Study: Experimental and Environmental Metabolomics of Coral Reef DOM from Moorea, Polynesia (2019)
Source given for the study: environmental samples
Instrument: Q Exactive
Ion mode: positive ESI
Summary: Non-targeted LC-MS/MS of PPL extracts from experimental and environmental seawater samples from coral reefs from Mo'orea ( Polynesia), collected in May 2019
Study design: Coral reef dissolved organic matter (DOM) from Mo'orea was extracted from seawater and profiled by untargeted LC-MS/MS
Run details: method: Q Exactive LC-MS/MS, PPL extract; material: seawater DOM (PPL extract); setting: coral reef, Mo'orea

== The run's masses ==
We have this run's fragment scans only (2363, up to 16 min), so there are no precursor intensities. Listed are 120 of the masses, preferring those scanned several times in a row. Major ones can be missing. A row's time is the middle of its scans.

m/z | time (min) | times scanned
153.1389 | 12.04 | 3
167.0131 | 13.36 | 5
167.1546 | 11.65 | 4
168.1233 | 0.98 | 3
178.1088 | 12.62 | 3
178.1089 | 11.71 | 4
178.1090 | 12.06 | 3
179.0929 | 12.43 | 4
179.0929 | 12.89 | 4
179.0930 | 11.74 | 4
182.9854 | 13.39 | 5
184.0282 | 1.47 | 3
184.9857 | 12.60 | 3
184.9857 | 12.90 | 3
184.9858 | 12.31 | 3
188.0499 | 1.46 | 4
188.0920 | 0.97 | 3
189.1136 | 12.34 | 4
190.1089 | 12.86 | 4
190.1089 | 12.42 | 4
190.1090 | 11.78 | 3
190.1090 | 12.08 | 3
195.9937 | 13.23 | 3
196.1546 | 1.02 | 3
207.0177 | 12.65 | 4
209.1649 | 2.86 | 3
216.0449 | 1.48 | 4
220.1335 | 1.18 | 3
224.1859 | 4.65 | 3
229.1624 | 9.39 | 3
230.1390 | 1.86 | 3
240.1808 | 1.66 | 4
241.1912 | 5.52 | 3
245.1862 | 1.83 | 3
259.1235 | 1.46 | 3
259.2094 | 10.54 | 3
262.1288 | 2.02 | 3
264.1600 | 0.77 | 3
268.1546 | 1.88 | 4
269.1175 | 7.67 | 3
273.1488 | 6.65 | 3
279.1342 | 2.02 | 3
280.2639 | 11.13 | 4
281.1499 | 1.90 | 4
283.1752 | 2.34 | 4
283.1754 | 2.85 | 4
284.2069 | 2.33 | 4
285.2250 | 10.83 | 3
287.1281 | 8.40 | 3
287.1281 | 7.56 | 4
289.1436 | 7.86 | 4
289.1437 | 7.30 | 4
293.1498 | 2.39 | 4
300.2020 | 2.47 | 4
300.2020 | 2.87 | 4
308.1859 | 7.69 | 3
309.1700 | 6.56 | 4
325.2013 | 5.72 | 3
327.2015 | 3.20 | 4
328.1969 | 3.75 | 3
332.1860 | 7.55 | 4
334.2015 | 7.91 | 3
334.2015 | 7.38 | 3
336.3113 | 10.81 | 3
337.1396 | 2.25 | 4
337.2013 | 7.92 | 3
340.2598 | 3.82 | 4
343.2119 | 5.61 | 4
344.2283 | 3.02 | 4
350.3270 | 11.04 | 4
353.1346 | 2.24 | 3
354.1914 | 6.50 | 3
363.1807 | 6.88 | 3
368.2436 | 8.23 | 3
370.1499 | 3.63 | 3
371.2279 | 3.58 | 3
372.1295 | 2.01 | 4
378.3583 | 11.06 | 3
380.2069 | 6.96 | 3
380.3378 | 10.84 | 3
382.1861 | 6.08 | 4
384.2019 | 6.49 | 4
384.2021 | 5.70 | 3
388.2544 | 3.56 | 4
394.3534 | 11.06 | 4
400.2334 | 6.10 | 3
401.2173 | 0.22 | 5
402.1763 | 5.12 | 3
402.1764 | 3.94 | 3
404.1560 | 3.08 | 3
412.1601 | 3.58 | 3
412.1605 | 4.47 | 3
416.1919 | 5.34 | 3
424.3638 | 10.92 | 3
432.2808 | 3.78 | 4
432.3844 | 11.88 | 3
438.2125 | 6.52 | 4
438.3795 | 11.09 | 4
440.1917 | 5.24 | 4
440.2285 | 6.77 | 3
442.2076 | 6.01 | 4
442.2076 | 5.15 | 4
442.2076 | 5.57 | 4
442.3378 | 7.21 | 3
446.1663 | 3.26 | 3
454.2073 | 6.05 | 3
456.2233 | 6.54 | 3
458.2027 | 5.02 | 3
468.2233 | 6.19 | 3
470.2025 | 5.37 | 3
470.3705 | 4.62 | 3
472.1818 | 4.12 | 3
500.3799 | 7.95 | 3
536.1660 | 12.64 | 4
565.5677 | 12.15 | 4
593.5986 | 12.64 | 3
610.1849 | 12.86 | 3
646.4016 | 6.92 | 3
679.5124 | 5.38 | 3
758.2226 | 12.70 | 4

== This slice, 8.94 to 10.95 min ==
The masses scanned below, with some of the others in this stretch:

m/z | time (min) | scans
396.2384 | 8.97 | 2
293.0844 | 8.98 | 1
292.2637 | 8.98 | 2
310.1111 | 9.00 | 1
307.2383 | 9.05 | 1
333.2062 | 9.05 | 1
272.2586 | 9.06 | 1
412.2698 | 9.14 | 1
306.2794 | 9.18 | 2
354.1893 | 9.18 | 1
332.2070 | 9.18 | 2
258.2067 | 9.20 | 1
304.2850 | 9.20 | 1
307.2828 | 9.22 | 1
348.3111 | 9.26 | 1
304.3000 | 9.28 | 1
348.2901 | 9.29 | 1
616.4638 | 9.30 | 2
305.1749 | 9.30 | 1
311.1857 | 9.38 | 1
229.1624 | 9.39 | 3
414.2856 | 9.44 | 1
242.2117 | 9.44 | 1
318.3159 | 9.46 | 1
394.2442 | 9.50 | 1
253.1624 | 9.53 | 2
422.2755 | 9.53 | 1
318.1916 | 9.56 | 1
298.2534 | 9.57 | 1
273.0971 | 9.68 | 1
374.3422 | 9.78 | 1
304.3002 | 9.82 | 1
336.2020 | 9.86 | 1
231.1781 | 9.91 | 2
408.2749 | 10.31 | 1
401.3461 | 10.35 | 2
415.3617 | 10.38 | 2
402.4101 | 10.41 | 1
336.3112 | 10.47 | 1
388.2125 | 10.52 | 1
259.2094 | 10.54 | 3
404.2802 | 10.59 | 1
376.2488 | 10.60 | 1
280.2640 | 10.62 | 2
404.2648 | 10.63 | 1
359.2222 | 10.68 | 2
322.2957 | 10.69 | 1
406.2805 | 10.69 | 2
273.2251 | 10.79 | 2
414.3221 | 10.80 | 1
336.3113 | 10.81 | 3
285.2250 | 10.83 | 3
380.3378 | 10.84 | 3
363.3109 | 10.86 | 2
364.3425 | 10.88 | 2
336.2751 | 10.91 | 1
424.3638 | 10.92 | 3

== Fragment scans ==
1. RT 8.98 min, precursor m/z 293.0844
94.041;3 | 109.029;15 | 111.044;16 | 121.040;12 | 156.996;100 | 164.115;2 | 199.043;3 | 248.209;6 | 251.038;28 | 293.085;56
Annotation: Ion formula C15H17O4S+; adduct and structure open. Likely class: Benzene and substituted derivatives.
Peak assignments:
- 293.085 = C15H17O4S+ precursor
- 251.038 = C12H11O4S+ loss of C3H6
- 156.996 = C6H5O3S+
- 111.044 = C6H7O2+
- 109.029 = C6H5O2+

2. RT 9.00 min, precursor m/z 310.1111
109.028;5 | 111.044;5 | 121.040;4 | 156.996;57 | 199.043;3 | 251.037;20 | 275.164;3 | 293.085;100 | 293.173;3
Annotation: [M+NH4]+ of C15H16O4S; best candidate, uncertain: 4-((4-Isopropoxyphenyl)sulfonyl)phenol, CC(C)Oc1ccc(S(=O)(=O)c2ccc(O)cc2)cc1. Likely class: Benzene and substituted derivatives.
Chance of each structure for C15H16O4S [M+NH4]+:
- 4-((4-Isopropoxyphenyl)sulfonyl)phenol, CC(C)Oc1ccc(S(=O)(=O)c2ccc(O)cc2)cc1: 60%
- something else: 40%
Peak assignments:
- 293.085 = C15H17O4S+ loss of NH3
- 251.037 = C12H11O4S+ loss of C3H9N
- 156.996 = C6H5O3S+
- 111.044 = C6H7O2+
- 109.028 = C6H5O2+

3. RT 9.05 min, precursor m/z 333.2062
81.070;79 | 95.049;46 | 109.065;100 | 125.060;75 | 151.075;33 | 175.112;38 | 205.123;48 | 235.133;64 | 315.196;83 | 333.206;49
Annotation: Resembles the [M+H-2H2O]+ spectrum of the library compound (CC1CCC2(CO)C(C(=O)O)=CCCC2C1(C)CCC(CO)CCO, m/z 319.2268); the precursor differs by +O -H2. Ion formula C20H29O4+. Treat the relationship as a lead only.
Peak assignments:
- 333.206 = C20H29O4+ precursor
- 315.196 = C20H27O3+ loss of H2O
- 175.112 = C12H15O+
- 151.075 = C9H11O2+
- 125.060 = C7H9O2+
- 109.065 = C7H9O+
- 95.049 = C6H7O+
- 81.070 = C6H9+

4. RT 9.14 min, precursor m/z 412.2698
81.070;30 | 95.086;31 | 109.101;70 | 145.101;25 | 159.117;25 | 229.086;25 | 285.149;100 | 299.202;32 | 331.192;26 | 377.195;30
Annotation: Tentative composition C22H38NO6+.
Peak assignments:
- 159.117 = C12H15+
- 145.101 = C11H13+
- 109.101 = C8H13+
- 95.086 = C7H11+
- 81.070 = C6H9+

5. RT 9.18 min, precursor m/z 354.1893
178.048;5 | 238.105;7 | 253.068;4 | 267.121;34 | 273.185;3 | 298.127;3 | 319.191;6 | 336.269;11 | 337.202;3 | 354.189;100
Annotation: Likely formula C16H29NO6 ([M+Na]+, ion C16H29NNaO6+).
Peak assignments:
- 354.189 = C16H29NNaO6+ precursor
- 298.127 = C12H21NNaO6+ loss of C4H8
- 267.121 = C12H20NaO5+ loss of C4H9NO
- 253.068 = C10H14NaO6+
- 238.105 = C10H17NNaO4+
- 178.048 = C7H9NNaO3+

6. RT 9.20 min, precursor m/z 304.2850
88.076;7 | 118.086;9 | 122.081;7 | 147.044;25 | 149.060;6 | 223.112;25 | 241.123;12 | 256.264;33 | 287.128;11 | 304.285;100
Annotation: Likely formula C17H37NO3 ([M+H]+, ion C17H38NO3+).

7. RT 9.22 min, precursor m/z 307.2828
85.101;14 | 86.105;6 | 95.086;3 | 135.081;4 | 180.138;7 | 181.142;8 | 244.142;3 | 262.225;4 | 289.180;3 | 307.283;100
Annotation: Ion formula C20H36NO+; adduct and structure open. The selected precursor is its M+1 isotope peak.

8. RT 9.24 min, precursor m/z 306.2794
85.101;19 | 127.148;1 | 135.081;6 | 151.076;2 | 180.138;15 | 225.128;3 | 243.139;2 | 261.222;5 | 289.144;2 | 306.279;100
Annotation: Likely formula C20H35NO ([M+H]+, ion C20H36NO+).
Peak assignments:
- 306.279 = C20H36NO+ precursor
- 261.222 = C18H29O+ loss of C2H7N
- 180.138 = C11H18NO+
- 135.081 = C9H11O+
- 127.148 = C9H19+
- 85.101 = C6H13+

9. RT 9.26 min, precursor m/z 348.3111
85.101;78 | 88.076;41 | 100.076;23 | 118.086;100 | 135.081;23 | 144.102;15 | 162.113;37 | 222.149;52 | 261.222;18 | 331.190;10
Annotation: Likely formula C19H41NO4 ([M+H]+, ion C19H42NO4+).
Chance of each structure for C19H41NO4 [M+H]+:
- 1-[bis(2-hydroxyethyl)amino]-3-dodecoxypropan-2-ol, CCCCCCCCCCCCOCC(O)CN(CCO)CCO: 27%
- something else: 73%
Peak assignments:
- 162.113 = C7H16NO3+
- 144.102 = C7H14NO2+
- 135.081 = C9H11O+
- 118.086 = C5H12NO2+
- 100.076 = C5H10NO+
- 88.076 = C4H10NO+
- 85.101 = C6H13+

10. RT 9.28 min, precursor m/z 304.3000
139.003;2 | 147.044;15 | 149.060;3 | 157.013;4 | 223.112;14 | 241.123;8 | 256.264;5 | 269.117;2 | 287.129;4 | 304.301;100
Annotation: Tentative composition C21H38N+. This scan alone may not settle the call.

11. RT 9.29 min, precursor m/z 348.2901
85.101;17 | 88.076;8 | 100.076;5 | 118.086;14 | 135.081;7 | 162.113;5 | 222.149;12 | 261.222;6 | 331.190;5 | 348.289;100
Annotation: Tentative composition C22H38NO2+.
Peak assignments:
- 348.289 = C22H38NO2+ precursor
- 261.222 = C18H29O+ loss of C4H9NO
- 222.149 = C13H20NO2+
- 135.081 = C9H11O+
- 118.086 = C5H12NO2+
- 100.076 = C5H10NO+
- 88.076 = C4H10NO+
- 85.101 = C6H13+

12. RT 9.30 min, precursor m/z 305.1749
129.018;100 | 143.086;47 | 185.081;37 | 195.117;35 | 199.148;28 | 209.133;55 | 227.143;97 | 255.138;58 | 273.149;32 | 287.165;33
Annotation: Ion formula C18H25O4+; adduct and structure open. This scan alone may not settle the call.
Peak assignments:
- 287.165 = C18H23O3+ loss of H2O
- 273.149 = C17H21O3+ loss of CH4O
- 255.138 = C17H19O2+
- 227.143 = C16H19O+ loss of C2H6O3
- 209.133 = C16H17+
- 199.148 = C15H19+
- 195.117 = C15H15+
- 185.081 = C9H13O4+
- 143.086 = C11H11+
- 129.018 = C5H5O4+

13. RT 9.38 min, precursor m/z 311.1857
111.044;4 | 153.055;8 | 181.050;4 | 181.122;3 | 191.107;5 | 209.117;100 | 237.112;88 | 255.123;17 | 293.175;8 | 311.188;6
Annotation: Likely formula C17H26O5 ([M+H]+, ion C17H27O5+).
Peak assignments:
- 311.188 = C17H27O5+ precursor
- 293.175 = C17H25O4+ loss of H2O
- 255.123 = C13H19O5+ loss of C4H8
- 237.112 = C13H17O4+ loss of C4H10O
- 209.117 = C12H17O3+
- 191.107 = C12H15O2+
- 181.050 = C9H9O4+
- 153.055 = C8H9O3+

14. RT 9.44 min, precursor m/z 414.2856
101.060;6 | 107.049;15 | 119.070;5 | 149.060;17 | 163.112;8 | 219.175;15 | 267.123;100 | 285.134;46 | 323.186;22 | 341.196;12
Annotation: Ion formula C22H40NO6+; adduct and structure open. Much of the strong signal is not assigned to this ion.

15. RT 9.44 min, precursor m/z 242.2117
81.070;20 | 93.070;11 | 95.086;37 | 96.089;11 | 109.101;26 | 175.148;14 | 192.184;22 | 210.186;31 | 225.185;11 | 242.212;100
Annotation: Likely formula C14H27NO2 ([M+H]+, ion C14H28NO2+).
Chance of each structure for C14H27NO2 [M+H]+:
- methyl (Z)-13-aminotridec-8-enoate, COC(=O)CCCCCCC=CCCCCN: 42%
- something else: 58%
Peak assignments:
- 242.212 = C14H28NO2+ precursor
- 225.185 = C14H25O2+ loss of NH3
- 210.186 = C13H24NO+ loss of CH4O
- 175.148 = C13H19+
- 109.101 = C8H13+
- 95.086 = C7H11+
- 93.070 = C7H9+
- 81.070 = C6H9+

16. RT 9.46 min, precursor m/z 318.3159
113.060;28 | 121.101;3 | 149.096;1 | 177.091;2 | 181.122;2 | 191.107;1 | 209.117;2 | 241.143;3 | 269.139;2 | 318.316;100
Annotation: Small ions: 121.101 C9H13+, 113.060 C6H9O2+.

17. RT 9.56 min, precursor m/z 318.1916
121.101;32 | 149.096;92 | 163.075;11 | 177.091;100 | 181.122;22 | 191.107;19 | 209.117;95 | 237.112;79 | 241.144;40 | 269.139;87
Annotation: Likely formula C15H24O6 ([M+NH4]+, ion C15H28NO6+).
Peak assignments:
- 269.139 = C14H21O5+
- 241.144 = C13H21O4+ loss of C2H7NO2
- 237.112 = C13H17O4+
- 209.117 = C12H17O3+
- 191.107 = C12H15O2+
- 181.122 = C11H17O2+
- 163.075 = C10H11O2+
- 149.096 = C10H13O+
- 121.101 = C9H13+

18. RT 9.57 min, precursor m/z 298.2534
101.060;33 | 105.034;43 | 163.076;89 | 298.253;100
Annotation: Tentative composition C21H32N+. May be an in-source fragment. Much of the strong signal is not assigned to this ion.

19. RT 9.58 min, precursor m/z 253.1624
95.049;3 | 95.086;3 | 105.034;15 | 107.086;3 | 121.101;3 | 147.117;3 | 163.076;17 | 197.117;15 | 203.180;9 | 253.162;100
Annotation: Tentative composition C15H25OS+. This scan alone may not settle the call.
Peak assignments:
- 253.162 = C15H25OS+ precursor
- 203.180 = C15H23+ loss of H2OS
- 147.117 = C11H15+
- 121.101 = C9H13+
- 107.086 = C8H11+
- 105.034 = C7H5O+
- 95.086 = C7H11+
- 95.049 = C6H7O+

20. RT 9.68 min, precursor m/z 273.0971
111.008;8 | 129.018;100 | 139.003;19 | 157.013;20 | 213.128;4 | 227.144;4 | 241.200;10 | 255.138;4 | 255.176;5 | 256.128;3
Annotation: Tentative composition C12H17O7+.
Peak assignments:
- 157.013 = C6H5O5+
- 129.018 = C5H5O4+
- 111.008 = C5H3O3+

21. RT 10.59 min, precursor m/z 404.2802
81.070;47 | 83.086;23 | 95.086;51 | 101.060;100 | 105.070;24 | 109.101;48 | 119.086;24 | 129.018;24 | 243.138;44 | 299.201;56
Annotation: Tentative composition C24H38NO4+.
Peak assignments:
- 299.201 = C20H27O2+
- 243.138 = C16H19O2+
- 129.018 = C5H5O4+
- 119.086 = C9H11+
- 109.101 = C8H13+
- 105.070 = C8H9+
- 101.060 = C5H9O2+
- 95.086 = C7H11+
- 83.086 = C6H11+
- 81.070 = C6H9+

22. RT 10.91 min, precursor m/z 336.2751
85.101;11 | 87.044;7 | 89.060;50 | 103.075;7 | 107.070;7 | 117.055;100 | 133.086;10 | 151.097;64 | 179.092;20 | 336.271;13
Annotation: Likely formula C17H34O5 ([M+NH4]+, ion C17H38NO5+).
Chance of each structure for C17H34O5 [M+NH4]+:
- methyl 2-[2-(2-decoxyethoxy)ethoxy]acetate, CCCCCCCCCCOCCOCCOCC(=O)OC: 22%
- something else: 78%
Peak assignments:
- 336.271 = C17H38NO5+ precursor
- 179.092 = C7H15O5+
- 151.097 = C6H15O4+
- 117.055 = C5H9O3+
- 107.070 = C4H11O3+
- 103.075 = C5H11O2+
- 87.044 = C4H7O2+
- 85.101 = C6H13+

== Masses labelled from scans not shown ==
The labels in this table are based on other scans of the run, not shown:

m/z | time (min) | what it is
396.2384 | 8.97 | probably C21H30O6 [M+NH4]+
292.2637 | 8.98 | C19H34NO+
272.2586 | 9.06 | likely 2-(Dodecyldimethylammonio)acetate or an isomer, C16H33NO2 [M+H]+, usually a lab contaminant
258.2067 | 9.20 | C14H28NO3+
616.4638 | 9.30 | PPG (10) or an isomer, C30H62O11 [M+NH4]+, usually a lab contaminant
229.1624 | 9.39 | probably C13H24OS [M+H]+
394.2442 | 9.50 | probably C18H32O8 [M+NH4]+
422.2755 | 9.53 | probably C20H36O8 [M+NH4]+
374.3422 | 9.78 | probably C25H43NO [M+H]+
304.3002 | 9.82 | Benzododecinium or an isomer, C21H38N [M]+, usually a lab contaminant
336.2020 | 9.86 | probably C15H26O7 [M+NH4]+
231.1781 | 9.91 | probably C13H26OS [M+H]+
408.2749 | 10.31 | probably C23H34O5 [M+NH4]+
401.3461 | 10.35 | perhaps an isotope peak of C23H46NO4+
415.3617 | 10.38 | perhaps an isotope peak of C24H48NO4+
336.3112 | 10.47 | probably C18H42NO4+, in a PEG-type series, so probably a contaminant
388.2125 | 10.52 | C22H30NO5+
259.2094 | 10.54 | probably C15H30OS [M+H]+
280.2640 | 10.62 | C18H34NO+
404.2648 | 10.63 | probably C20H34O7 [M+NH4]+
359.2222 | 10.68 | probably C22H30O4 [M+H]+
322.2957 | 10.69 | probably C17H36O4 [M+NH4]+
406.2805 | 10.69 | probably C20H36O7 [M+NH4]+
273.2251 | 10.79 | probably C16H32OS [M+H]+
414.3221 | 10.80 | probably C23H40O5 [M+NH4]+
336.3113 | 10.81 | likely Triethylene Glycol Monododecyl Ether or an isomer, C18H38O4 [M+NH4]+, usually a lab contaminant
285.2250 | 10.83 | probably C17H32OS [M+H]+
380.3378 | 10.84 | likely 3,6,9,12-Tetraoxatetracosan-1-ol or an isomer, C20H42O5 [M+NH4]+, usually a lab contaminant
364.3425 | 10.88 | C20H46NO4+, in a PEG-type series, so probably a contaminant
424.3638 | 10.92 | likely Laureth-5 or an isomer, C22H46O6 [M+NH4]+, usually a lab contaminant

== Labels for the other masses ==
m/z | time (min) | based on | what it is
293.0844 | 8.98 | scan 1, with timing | probably [M+H]+ of the molecule that gives 310.1111 (tentatively 4-((4-Isopropoxyphenyl)sulfonyl)phenol), usually a lab contaminant
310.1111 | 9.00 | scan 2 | tentatively 4-((4-Isopropoxyphenyl)sulfonyl)phenol, C15H16O4S [M+NH4]+, usually a lab contaminant
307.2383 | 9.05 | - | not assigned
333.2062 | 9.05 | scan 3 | C20H29O4+
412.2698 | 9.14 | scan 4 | tentatively C22H38NO6+
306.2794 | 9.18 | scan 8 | probably C20H35NO [M+H]+
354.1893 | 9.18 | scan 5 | probably C16H29NO6 [M+Na]+
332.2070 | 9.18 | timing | probably [M+H]+ of the molecule that gives 354.1893 (C16H29NO6)
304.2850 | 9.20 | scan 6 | probably C17H37NO3 [M+H]+
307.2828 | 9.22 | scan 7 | perhaps an isotope peak of C20H36NO+
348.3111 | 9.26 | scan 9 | probably C19H41NO4 [M+H]+
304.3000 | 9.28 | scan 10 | tentatively C21H38N+
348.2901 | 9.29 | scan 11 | tentatively C22H38NO2+
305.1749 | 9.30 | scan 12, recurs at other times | probably C18H25O4+ (perhaps background, or a peak's tail)
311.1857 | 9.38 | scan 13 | probably C17H26O5 [M+H]+
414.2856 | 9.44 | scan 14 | probably C22H40NO6+ (the spectrum may be mixed)
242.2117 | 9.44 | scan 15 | probably C14H27NO2 [M+H]+
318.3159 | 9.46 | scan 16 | not assigned
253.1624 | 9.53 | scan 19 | tentatively C15H25OS+
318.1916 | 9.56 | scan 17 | probably C15H24O6 [M+NH4]+
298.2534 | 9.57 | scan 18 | tentatively C21H32N+ (the spectrum may be mixed)
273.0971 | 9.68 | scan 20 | tentatively C12H17O7+
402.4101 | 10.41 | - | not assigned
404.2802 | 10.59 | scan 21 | tentatively C24H38NO4+
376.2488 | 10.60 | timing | probably [M+NH4]+ of the molecule that gives 359.2222 (C22H30O4)
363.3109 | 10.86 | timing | probably [M+H]+ of the molecule that gives 380.3378 (likely 3,6,9,12-Tetraoxatetracosan-1-ol or an isomer), usually a lab contaminant
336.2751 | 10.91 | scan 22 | probably C17H34O5 [M+NH4]+

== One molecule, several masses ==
- At 9.00 min, 2 masses probably come from one molecule, tentatively 4-((4-Isopropoxyphenyl)sulfonyl)phenol (C15H16O4S), usually a lab contaminant: 310.1111 [M+NH4]+ and 293.0844 [M+H]+.
- At 9.18 min, 2 masses probably come from one molecule, C16H29NO6: 354.1893 [M+Na]+ and 332.2070 [M+H]+.
- At 10.68 min, 2 masses probably come from one molecule, C22H30O4: 359.2222 [M+H]+ and 376.2488 [M+NH4]+.
- At 10.84 min, 2 masses probably come from one molecule, likely 3,6,9,12-Tetraoxatetracosan-1-ol or an isomer (C20H42O5), usually a lab contaminant: 380.3378 [M+NH4]+ and 363.3109 [M+H]+.